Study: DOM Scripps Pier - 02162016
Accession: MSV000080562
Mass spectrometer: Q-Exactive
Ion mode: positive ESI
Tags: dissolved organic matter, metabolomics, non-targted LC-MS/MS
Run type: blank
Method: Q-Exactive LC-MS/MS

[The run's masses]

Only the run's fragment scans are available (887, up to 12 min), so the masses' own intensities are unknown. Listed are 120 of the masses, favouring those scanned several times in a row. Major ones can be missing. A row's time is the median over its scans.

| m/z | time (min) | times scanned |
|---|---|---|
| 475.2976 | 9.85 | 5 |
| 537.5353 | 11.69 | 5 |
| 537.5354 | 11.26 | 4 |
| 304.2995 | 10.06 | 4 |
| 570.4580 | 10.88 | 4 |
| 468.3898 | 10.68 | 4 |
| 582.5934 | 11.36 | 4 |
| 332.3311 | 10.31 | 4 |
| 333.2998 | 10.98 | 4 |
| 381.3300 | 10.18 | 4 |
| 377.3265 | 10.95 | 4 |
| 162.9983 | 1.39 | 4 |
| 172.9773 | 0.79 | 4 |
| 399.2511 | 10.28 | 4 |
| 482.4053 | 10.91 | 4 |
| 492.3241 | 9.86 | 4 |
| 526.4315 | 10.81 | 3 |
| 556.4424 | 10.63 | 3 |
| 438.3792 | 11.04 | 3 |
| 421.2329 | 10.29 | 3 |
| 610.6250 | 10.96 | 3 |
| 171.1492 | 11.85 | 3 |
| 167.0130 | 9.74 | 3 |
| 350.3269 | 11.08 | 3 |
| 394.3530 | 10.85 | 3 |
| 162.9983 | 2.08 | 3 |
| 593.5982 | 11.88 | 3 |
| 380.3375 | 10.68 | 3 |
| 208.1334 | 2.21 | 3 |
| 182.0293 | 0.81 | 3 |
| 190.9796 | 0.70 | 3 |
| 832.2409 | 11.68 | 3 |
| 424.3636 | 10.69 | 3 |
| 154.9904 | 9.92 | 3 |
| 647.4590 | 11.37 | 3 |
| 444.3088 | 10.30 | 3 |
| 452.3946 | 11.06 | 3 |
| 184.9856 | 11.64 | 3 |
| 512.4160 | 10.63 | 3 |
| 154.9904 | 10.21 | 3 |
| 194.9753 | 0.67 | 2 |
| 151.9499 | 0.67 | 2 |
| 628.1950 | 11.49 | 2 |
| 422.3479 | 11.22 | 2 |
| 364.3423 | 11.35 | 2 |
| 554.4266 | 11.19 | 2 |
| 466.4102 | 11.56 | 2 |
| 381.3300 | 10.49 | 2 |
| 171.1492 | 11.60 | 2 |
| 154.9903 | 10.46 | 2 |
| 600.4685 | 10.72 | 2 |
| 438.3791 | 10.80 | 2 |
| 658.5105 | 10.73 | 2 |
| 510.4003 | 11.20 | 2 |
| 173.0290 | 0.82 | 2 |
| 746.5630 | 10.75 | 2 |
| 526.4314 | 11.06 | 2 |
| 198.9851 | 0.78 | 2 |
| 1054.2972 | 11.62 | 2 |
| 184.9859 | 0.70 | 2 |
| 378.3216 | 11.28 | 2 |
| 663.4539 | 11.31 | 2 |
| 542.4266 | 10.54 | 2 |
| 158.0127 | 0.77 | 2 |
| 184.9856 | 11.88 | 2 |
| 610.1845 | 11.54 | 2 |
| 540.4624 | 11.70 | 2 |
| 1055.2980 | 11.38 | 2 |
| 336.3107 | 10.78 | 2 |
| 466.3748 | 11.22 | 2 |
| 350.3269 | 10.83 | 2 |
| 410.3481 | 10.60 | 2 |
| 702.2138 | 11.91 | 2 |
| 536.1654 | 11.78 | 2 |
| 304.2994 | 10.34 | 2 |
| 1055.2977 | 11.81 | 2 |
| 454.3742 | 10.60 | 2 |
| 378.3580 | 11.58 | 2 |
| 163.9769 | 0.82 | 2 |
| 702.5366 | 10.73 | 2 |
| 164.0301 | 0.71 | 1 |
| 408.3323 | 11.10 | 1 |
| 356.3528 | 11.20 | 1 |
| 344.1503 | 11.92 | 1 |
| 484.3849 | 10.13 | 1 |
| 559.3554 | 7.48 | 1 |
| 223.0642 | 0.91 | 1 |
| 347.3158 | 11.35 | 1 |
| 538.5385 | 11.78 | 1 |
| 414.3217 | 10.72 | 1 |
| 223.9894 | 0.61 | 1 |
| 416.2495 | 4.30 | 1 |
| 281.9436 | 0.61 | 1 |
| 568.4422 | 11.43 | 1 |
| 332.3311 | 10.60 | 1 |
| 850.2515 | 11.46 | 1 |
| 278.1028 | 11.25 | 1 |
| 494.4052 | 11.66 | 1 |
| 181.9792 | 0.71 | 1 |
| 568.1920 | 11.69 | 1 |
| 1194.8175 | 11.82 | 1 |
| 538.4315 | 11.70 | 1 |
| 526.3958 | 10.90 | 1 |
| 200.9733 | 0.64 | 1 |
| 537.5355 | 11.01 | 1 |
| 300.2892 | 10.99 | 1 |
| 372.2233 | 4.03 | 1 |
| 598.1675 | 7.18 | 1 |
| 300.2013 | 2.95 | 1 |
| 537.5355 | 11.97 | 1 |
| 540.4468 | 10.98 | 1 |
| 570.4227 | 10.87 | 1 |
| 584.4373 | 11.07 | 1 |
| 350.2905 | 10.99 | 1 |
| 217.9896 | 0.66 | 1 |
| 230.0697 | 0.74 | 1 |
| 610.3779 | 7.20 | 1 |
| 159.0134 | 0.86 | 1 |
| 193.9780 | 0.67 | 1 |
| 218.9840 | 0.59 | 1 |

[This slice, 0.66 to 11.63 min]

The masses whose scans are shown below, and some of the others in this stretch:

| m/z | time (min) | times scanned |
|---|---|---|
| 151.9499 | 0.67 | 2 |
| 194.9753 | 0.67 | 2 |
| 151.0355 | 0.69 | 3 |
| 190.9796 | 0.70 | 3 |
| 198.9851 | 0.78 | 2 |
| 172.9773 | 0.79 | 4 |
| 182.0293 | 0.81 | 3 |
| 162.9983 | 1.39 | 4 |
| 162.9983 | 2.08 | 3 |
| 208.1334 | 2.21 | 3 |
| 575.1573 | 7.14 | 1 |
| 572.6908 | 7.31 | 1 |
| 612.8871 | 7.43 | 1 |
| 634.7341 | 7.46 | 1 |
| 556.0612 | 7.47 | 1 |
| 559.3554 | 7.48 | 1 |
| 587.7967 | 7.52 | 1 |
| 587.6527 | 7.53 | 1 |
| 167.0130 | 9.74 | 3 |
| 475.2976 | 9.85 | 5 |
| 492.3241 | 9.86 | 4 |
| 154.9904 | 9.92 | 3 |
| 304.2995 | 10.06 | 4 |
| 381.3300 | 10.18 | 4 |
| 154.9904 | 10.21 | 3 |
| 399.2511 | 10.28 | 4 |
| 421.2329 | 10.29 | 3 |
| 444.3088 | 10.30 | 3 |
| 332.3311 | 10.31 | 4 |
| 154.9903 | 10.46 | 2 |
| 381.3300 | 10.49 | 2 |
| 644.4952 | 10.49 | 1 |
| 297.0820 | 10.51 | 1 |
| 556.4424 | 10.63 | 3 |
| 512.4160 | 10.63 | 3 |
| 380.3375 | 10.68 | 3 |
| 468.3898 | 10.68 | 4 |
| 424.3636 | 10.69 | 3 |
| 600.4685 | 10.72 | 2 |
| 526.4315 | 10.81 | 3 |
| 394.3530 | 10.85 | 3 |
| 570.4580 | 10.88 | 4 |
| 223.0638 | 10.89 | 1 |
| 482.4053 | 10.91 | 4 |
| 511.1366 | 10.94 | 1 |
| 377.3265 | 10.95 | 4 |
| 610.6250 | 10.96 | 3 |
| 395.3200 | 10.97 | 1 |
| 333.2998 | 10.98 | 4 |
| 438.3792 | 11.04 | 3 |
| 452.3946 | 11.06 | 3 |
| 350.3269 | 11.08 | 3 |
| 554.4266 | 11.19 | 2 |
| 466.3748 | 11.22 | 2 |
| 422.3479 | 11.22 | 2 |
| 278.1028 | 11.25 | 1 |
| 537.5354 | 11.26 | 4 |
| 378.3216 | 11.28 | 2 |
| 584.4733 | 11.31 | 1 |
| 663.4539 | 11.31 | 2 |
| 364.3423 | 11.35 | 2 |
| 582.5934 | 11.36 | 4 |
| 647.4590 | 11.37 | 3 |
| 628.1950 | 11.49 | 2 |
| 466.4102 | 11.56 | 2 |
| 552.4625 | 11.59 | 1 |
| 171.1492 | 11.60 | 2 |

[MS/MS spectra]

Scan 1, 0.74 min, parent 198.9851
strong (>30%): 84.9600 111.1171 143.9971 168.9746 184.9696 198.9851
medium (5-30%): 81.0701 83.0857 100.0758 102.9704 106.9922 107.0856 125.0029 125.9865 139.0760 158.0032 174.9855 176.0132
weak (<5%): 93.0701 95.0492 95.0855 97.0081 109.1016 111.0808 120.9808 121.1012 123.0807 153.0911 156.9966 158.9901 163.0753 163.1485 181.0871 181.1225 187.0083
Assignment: Probably not a sample metabolite as such: calcium adduct ion, CaC5H7N2O2S+. (p = 0.64)

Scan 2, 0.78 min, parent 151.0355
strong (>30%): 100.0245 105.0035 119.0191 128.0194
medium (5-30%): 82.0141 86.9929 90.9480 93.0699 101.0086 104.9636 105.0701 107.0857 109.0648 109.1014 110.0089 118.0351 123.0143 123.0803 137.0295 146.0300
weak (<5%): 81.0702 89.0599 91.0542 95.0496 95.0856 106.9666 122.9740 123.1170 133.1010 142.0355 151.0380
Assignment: Probably not a sample metabolite as such: magnesium adduct ion, MgC5H7N2O2+. (p = 0.83)

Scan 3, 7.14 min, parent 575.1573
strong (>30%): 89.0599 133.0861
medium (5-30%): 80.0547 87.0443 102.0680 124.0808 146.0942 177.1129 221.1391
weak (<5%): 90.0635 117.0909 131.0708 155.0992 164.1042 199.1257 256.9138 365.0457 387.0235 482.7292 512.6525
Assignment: Fragments with one fitting formula: 89.0599 C4H9O2+, 87.0443 C4H7O2+. Commonly read as 89.0599 (polyethylene glycol unit), though other structures fit. No formula scored well. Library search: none.

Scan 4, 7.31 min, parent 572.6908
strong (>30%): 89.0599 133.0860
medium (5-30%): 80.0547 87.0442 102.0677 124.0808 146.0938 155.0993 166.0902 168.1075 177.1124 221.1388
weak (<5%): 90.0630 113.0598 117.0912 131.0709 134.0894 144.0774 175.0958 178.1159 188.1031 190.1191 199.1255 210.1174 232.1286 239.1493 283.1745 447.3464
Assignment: Fragments with one fitting formula: 89.0599 C4H9O2+, 87.0442 C4H7O2+. Commonly read as 89.0599 (polyethylene glycol unit), though other structures fit. No formula scored well. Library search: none.

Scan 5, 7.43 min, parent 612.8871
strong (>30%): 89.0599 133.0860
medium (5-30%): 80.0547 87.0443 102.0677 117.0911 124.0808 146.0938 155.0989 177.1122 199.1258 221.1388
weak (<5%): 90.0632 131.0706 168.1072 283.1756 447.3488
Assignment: Fragments with one fitting formula: 89.0599 C4H9O2+, 87.0443 C4H7O2+. Commonly read as 89.0599 (polyethylene glycol unit), though other structures fit. No formula scored well. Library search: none.

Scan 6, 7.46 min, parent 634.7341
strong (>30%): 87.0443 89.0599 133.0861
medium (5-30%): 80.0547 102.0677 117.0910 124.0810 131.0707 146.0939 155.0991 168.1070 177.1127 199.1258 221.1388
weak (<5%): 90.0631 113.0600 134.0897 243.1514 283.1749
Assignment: Fragments with one fitting formula: 89.0599 C4H9O2+, 87.0443 C4H7O2+. Commonly read as 89.0599 (polyethylene glycol unit), though other structures fit. No formula scored well. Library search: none.

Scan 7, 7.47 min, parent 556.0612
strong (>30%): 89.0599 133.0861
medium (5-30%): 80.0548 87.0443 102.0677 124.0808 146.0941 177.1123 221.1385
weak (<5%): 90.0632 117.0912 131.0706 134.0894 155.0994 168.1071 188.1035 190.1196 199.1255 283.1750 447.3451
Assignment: Fragments with one fitting formula: 89.0599 C4H9O2+, 87.0443 C4H7O2+. Commonly read as 89.0599 (polyethylene glycol unit), though other structures fit. No formula scored well. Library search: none.

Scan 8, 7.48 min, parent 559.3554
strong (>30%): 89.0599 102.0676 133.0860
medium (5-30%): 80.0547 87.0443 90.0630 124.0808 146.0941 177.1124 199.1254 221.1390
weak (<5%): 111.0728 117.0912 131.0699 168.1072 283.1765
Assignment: Fragments with one fitting formula: 89.0599 C4H9O2+, 87.0443 C4H7O2+. Commonly read as 89.0599 (polyethylene glycol unit), though other structures fit. No formula scored well. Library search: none.

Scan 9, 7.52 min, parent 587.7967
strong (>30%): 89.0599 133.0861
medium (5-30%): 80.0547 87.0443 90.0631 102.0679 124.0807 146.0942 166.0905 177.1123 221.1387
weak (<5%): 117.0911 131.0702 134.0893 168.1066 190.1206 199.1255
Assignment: Fragments with one fitting formula: 89.0599 C4H9O2+, 87.0443 C4H7O2+. Commonly read as 89.0599 (polyethylene glycol unit), though other structures fit. No formula scored well. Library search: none.

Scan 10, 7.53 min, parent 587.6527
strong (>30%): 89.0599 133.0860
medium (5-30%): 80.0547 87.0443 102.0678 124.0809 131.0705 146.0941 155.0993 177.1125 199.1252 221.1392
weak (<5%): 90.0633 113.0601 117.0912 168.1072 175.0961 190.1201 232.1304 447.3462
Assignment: Fragments with one fitting formula: 89.0599 C4H9O2+, 87.0443 C4H7O2+. Commonly read as 89.0599 (polyethylene glycol unit), though other structures fit. No formula scored well. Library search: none.

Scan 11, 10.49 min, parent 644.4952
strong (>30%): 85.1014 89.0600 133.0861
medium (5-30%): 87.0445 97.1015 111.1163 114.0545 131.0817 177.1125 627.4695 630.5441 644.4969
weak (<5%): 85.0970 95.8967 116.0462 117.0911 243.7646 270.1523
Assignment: Tentatively CCCCCCCCCCCCOCCOCCOCCOCCOCCOCCOCCOCCOCCOCCO or a related isomer (C32H66O11, [M+NH4]+). (p = 0.63). Likely class: Organooxygen compounds.
Annotated peaks: 85.1014 C6H13+; 87.0445 C4H7O2+; 89.0600 C4H9O2+; 97.1015 C7H13+; 111.1163 C8H15+; 117.0911 C6H13O2+; 133.0861 C6H13O3+; 177.1125 C8H17O4+; 627.4695 C32H67O11+ loss of NH3; 644.4969 C32H70NO11+ precursor

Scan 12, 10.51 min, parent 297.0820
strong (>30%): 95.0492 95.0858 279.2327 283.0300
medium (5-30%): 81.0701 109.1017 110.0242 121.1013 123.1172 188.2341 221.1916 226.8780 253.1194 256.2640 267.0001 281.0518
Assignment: Fragments with one fitting formula: 110.0242 C5H4NO2+, 95.0858 C7H11+, 81.0701 C6H9+. No formula scored well. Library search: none.

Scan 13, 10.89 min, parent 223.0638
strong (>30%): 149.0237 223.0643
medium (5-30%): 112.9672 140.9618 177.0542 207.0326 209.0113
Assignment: Probably not a sample metabolite as such: calcium adduct ion, CaC10H15O3+. (p = 0.57)

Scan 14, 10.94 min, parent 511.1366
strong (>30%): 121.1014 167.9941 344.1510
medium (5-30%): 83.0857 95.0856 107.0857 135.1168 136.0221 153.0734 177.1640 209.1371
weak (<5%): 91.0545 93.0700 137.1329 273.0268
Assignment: Fragments with one fitting formula: 135.1168 C10H15+, 121.1014 C9H13+, 107.0857 C8H11+, 95.0856 C7H11+, 83.0857 C6H11+. No formula scored well. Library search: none.

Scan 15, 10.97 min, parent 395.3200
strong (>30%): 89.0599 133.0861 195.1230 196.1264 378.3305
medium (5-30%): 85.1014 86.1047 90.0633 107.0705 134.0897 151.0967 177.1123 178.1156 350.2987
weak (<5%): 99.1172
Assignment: Ion C20H44NO6+, likely [M+NH4]+ of C20H40O6; structure open. The selected precursor is its M+1 isotope peak. (p = 0.89)

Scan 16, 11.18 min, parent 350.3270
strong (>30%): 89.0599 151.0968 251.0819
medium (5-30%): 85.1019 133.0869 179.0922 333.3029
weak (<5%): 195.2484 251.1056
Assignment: Ion C19H44NO4+, likely [M+NH4]+ of C19H40O4; structure open. (p = 0.96). Likely class: Organooxygen compounds.
Annotated peaks: 85.1019 C6H13+; 151.0968 C6H15O4+
Candidates for C19H40O4 [M+NH4]+, with the chance of each: 2-[2-(2-tridecoxyethoxy)ethoxy]ethanol, CCCCCCCCCCCCCOCCOCCOCCO: 0.44; 2-[2-[2-(11-methyldodecoxy)ethoxy]ethoxy]ethanol, CC(C)CCCCCCCCCCOCCOCCOCCO: 0.05; CCC(C)CCCCCCCCCOCCOCCOCCO (in silico): 0.03; not listed: 0.48

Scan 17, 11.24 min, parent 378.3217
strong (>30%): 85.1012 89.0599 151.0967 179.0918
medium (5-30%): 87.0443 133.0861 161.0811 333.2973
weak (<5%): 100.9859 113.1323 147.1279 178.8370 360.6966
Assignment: Ion C20H44NO5+, likely [M+NH4]+ of C20H40O5; structure open. (p = 0.95).
Annotated peaks: 85.1012 C6H13+; 87.0443 C4H7O2+; 151.0967 C6H15O4+; 161.0811 C7H13O4+; 179.0918 C7H15O5+
Candidates for C20H40O5 [M+NH4]+, with the chance of each: CCCCCCCCCCCCCOCCOCCOCCOC=O (in silico): 0.18; not listed: 0.82

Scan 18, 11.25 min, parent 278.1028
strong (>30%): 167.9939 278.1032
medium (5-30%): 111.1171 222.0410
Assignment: Ion C15H20NS2+, likely [M+H]+ of C15H19NS2; structure open. (p = 0.85).
Annotated peaks: 111.1171 C8H15+; 167.9939 C7H6NS2+; 222.0410 C11H12NS2+ loss of C4H8; 278.1032 C15H20NS2+ precursor

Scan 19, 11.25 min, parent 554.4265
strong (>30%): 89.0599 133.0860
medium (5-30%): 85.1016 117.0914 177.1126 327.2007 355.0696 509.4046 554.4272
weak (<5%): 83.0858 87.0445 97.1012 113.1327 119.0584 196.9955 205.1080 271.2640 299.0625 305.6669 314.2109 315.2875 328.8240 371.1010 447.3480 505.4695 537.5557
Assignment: Ion C28H60NO9+, likely [M+NH4]+ of C28H56O9; structure open. (p = 0.94).
Annotated peaks: 85.1016 C6H13+; 89.0599 C4H9O2+; 117.0914 C6H13O2+; 133.0860 C6H13O3+; 177.1126 C8H17O4+; 205.1080 C9H17O5+; 327.2007 C14H31O8+; 509.4046 C27H57O8+ loss of CH3NO; 554.4272 C28H60NO9+ precursor
Candidates for C28H56O9 [M+NH4]+, with the chance of each: CCCCCCCCCCCCCOCCOCCOCCOCCOCCOCCOCCOC=O (in silico): 0.14; not listed: 0.86

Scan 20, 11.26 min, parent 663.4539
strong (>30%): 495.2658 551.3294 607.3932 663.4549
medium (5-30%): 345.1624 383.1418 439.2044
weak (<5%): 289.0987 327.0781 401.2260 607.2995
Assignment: Level 2: Tris(2,4-di-tert-butylphenyl)phosphate | C42H63O4P | [M+H]+ | CC(C)(C)c1ccc(OP(=O)(Oc2ccc(C(C)(C)C)cc2C(C)(C)C)Oc2ccc(C(C)(C)C)cc2C(C)(C)C)c(C(C)(C)C)c1.
Annotated peaks: 383.1418 C22H24O4P+; 439.2044 C26H32O4P+; 495.2658 C30H40O4P+; 551.3294 C34H48O4P+; 607.3932 C38H56O4P+ loss of C4H8; 663.4549 C42H64O4P+ precursor

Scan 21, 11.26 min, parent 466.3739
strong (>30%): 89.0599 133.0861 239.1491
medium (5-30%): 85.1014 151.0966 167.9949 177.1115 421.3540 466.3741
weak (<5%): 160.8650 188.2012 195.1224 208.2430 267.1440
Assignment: Ion C24H52NO7+, likely [M+NH4]+ of C24H48O7; structure open. (p = 0.96). Likely class: Carboxylic acids and derivatives.
Annotated peaks: 85.1014 C6H13+; 151.0966 C6H15O4+; 239.1491 C10H23O6+; 421.3540 C23H49O6+ loss of CH3NO; 466.3741 C24H52NO7+ precursor

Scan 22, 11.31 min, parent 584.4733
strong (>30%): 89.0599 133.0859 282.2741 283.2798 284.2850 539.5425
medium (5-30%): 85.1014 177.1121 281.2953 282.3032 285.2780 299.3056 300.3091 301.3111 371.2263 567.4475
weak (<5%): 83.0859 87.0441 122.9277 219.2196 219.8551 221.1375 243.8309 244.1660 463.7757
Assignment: Tentatively CCCCCCCCCCCCCCOCCOCCOCCOCCOCCOCCOCCOCCO or a related isomer (C30H62O9, [M+NH4]+). Some main peaks are unassigned, so the spectrum may be mixed.

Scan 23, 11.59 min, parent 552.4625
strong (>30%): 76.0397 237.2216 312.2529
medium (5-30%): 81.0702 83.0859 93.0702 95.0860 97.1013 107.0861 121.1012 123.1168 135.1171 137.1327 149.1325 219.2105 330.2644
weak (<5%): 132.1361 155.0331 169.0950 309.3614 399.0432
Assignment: Tentatively CC(C)CCCCCCCC=CCCC(=O)OC(CCCCCCCCCCC(C)C)CC(=O)NCC(=O)O or a related isomer (C33H61NO5, [M+H]+). (p = 0.51). Likely class: Carboxylic acids and derivatives.
Annotated peaks: 76.0397 C2H6NO2+; 81.0702 C6H9+; 83.0859 C6H11+; 93.0702 C7H9+; 95.0860 C7H11+; 97.1013 C7H13+; 107.0861 C8H11+; 121.1012 C9H13+; 123.1168 C9H15+; 135.1171 C10H15+; 137.1327 C10H17+; 149.1325 C11H17+; 155.0331 C7H7O4+; 219.2105 C16H27+; 237.2216 C16H29O+; 312.2529 C18H34NO3+; 330.2644 C18H36NO4+
Candidates for C33H61NO5 [M+H]+, with the chance of each: CC(C)CCCCCCCC=CCCC(=O)OC(CCCCCCCCCCC(C)C)CC(=O)NCC(=O)O: 0.18; 2-[8-[(Z)-pentadec-9-enoyl]oxyhexadecanoylamino]acetic acid, CCCCCC=CCCCCCCCC(=O)OC(CCCCCCCC)CCCCCCC(=O)NCC(=O)O: 0.09; not listed: 0.73

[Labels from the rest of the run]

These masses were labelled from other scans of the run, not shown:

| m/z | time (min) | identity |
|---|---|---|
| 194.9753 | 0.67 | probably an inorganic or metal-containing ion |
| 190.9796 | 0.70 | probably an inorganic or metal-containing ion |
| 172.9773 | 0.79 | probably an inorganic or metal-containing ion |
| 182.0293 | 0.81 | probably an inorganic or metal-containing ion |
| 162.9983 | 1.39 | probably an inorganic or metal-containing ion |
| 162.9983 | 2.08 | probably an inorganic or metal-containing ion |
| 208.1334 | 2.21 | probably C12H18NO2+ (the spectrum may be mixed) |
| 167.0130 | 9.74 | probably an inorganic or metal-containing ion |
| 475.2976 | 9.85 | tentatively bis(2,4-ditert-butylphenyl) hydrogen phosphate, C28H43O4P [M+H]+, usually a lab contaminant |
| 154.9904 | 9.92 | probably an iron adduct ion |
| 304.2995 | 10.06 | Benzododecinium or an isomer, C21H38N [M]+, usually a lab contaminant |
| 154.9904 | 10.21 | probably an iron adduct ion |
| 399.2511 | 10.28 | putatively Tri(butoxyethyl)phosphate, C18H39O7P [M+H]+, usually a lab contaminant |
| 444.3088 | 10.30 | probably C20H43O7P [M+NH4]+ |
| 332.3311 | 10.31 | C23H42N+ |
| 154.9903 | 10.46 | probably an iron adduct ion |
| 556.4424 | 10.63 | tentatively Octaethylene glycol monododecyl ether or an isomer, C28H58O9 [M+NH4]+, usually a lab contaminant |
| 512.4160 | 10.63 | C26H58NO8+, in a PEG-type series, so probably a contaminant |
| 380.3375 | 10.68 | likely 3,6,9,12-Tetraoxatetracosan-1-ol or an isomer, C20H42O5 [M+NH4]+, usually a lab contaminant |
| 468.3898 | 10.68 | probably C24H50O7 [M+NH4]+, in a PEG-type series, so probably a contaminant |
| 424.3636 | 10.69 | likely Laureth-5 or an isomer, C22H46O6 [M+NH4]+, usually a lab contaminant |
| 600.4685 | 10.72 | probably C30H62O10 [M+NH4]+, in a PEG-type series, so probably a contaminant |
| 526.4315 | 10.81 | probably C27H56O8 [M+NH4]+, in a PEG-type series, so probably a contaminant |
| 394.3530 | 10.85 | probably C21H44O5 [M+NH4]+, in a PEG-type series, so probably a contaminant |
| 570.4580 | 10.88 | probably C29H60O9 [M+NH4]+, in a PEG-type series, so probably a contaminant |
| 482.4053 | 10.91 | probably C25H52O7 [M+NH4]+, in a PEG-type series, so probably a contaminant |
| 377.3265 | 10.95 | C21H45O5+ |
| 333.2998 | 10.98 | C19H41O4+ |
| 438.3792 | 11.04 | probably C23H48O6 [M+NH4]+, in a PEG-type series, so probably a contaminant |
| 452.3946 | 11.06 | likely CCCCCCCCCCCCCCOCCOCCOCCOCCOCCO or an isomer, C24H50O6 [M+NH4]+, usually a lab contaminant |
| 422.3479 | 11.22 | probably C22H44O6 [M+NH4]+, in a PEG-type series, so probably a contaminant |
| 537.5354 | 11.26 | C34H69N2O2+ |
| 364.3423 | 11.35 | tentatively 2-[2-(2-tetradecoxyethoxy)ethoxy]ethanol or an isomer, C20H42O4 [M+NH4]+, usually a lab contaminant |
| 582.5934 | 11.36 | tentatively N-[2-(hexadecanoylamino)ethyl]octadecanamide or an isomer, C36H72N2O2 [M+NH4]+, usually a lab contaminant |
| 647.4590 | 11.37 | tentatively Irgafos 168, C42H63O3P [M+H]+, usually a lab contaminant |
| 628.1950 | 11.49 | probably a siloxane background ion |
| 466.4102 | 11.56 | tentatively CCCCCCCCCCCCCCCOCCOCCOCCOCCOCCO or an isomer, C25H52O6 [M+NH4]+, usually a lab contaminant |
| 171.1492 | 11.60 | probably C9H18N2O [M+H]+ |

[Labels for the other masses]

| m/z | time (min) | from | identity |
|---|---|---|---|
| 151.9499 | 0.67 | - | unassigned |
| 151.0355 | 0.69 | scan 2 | probably a magnesium adduct ion |
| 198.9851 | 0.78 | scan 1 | probably a calcium adduct ion |
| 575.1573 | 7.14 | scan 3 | unassigned |
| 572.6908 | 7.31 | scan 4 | unassigned |
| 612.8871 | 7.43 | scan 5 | unassigned |
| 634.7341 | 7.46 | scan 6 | unassigned |
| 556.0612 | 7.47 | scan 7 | unassigned |
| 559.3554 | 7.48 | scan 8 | unassigned |
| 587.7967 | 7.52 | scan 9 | unassigned |
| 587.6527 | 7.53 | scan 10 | unassigned |
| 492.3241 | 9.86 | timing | probably [M+NH4]+ of the molecule that gives 475.2976 (C28H43O4P), usually a lab contaminant |
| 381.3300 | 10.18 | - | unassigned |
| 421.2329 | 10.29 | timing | probably [M+Na]+ of the molecule that gives 399.2511 (putatively Tri(butoxyethyl)phosphate), usually a lab contaminant |
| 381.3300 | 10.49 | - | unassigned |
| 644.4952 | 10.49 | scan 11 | tentatively CCCCCCCCCCCCOCCOCCOCCOCCOCCOCCOCCOCCOCCOCCO or an isomer, C32H66O11 [M+NH4]+, usually a lab contaminant |
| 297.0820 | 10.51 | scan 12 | unassigned |
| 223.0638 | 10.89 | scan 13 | probably a calcium adduct ion |
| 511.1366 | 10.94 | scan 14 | unassigned |
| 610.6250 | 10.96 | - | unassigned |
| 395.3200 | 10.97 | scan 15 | perhaps an isotope peak of C20H44NO6+ |
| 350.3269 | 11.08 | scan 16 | probably C19H40O4 [M+NH4]+, in a PEG-type series, so probably a contaminant |
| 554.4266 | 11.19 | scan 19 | probably C28H56O9 [M+NH4]+, in a PEG-type series, so probably a contaminant |
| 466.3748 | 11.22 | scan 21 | probably C24H48O7 [M+NH4]+, in a PEG-type series, so probably a contaminant |
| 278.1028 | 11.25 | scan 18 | probably C15H19NS2 [M+H]+ |
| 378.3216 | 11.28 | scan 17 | probably C20H40O5 [M+NH4]+, in a PEG-type series, so probably a contaminant |
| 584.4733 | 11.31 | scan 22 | tentatively CCCCCCCCCCCCCCOCCOCCOCCOCCOCCOCCOCCOCCO or an isomer, C30H62O9 [M+NH4]+ (the spectrum may be mixed), usually a lab contaminant |
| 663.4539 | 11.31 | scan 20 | putatively Tris(2,4-di-tert-butylphenyl)phosphate, C42H63O4P [M+H]+, usually a lab contaminant |
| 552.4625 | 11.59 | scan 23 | tentatively CC(C)CCCCCCCC=CCCC(=O)OC(CCCCCCCCCCC(C)C)CC(=O)NCC(=O)O or an isomer, C33H61NO5 [M+H]+ |

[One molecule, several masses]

- At 9.85 min, 2 masses probably come from one molecule, tentatively bis(2,4-ditert-butylphenyl) hydrogen phosphate (C28H43O4P), usually a lab contaminant: 475.2976 [M+H]+ and 492.3241 [M+NH4]+.
- At 10.28 min, 2 masses probably come from one molecule, putatively Tri(butoxyethyl)phosphate (C18H39O7P), usually a lab contaminant: 399.2511 [M+H]+ and 421.2329 [M+Na]+.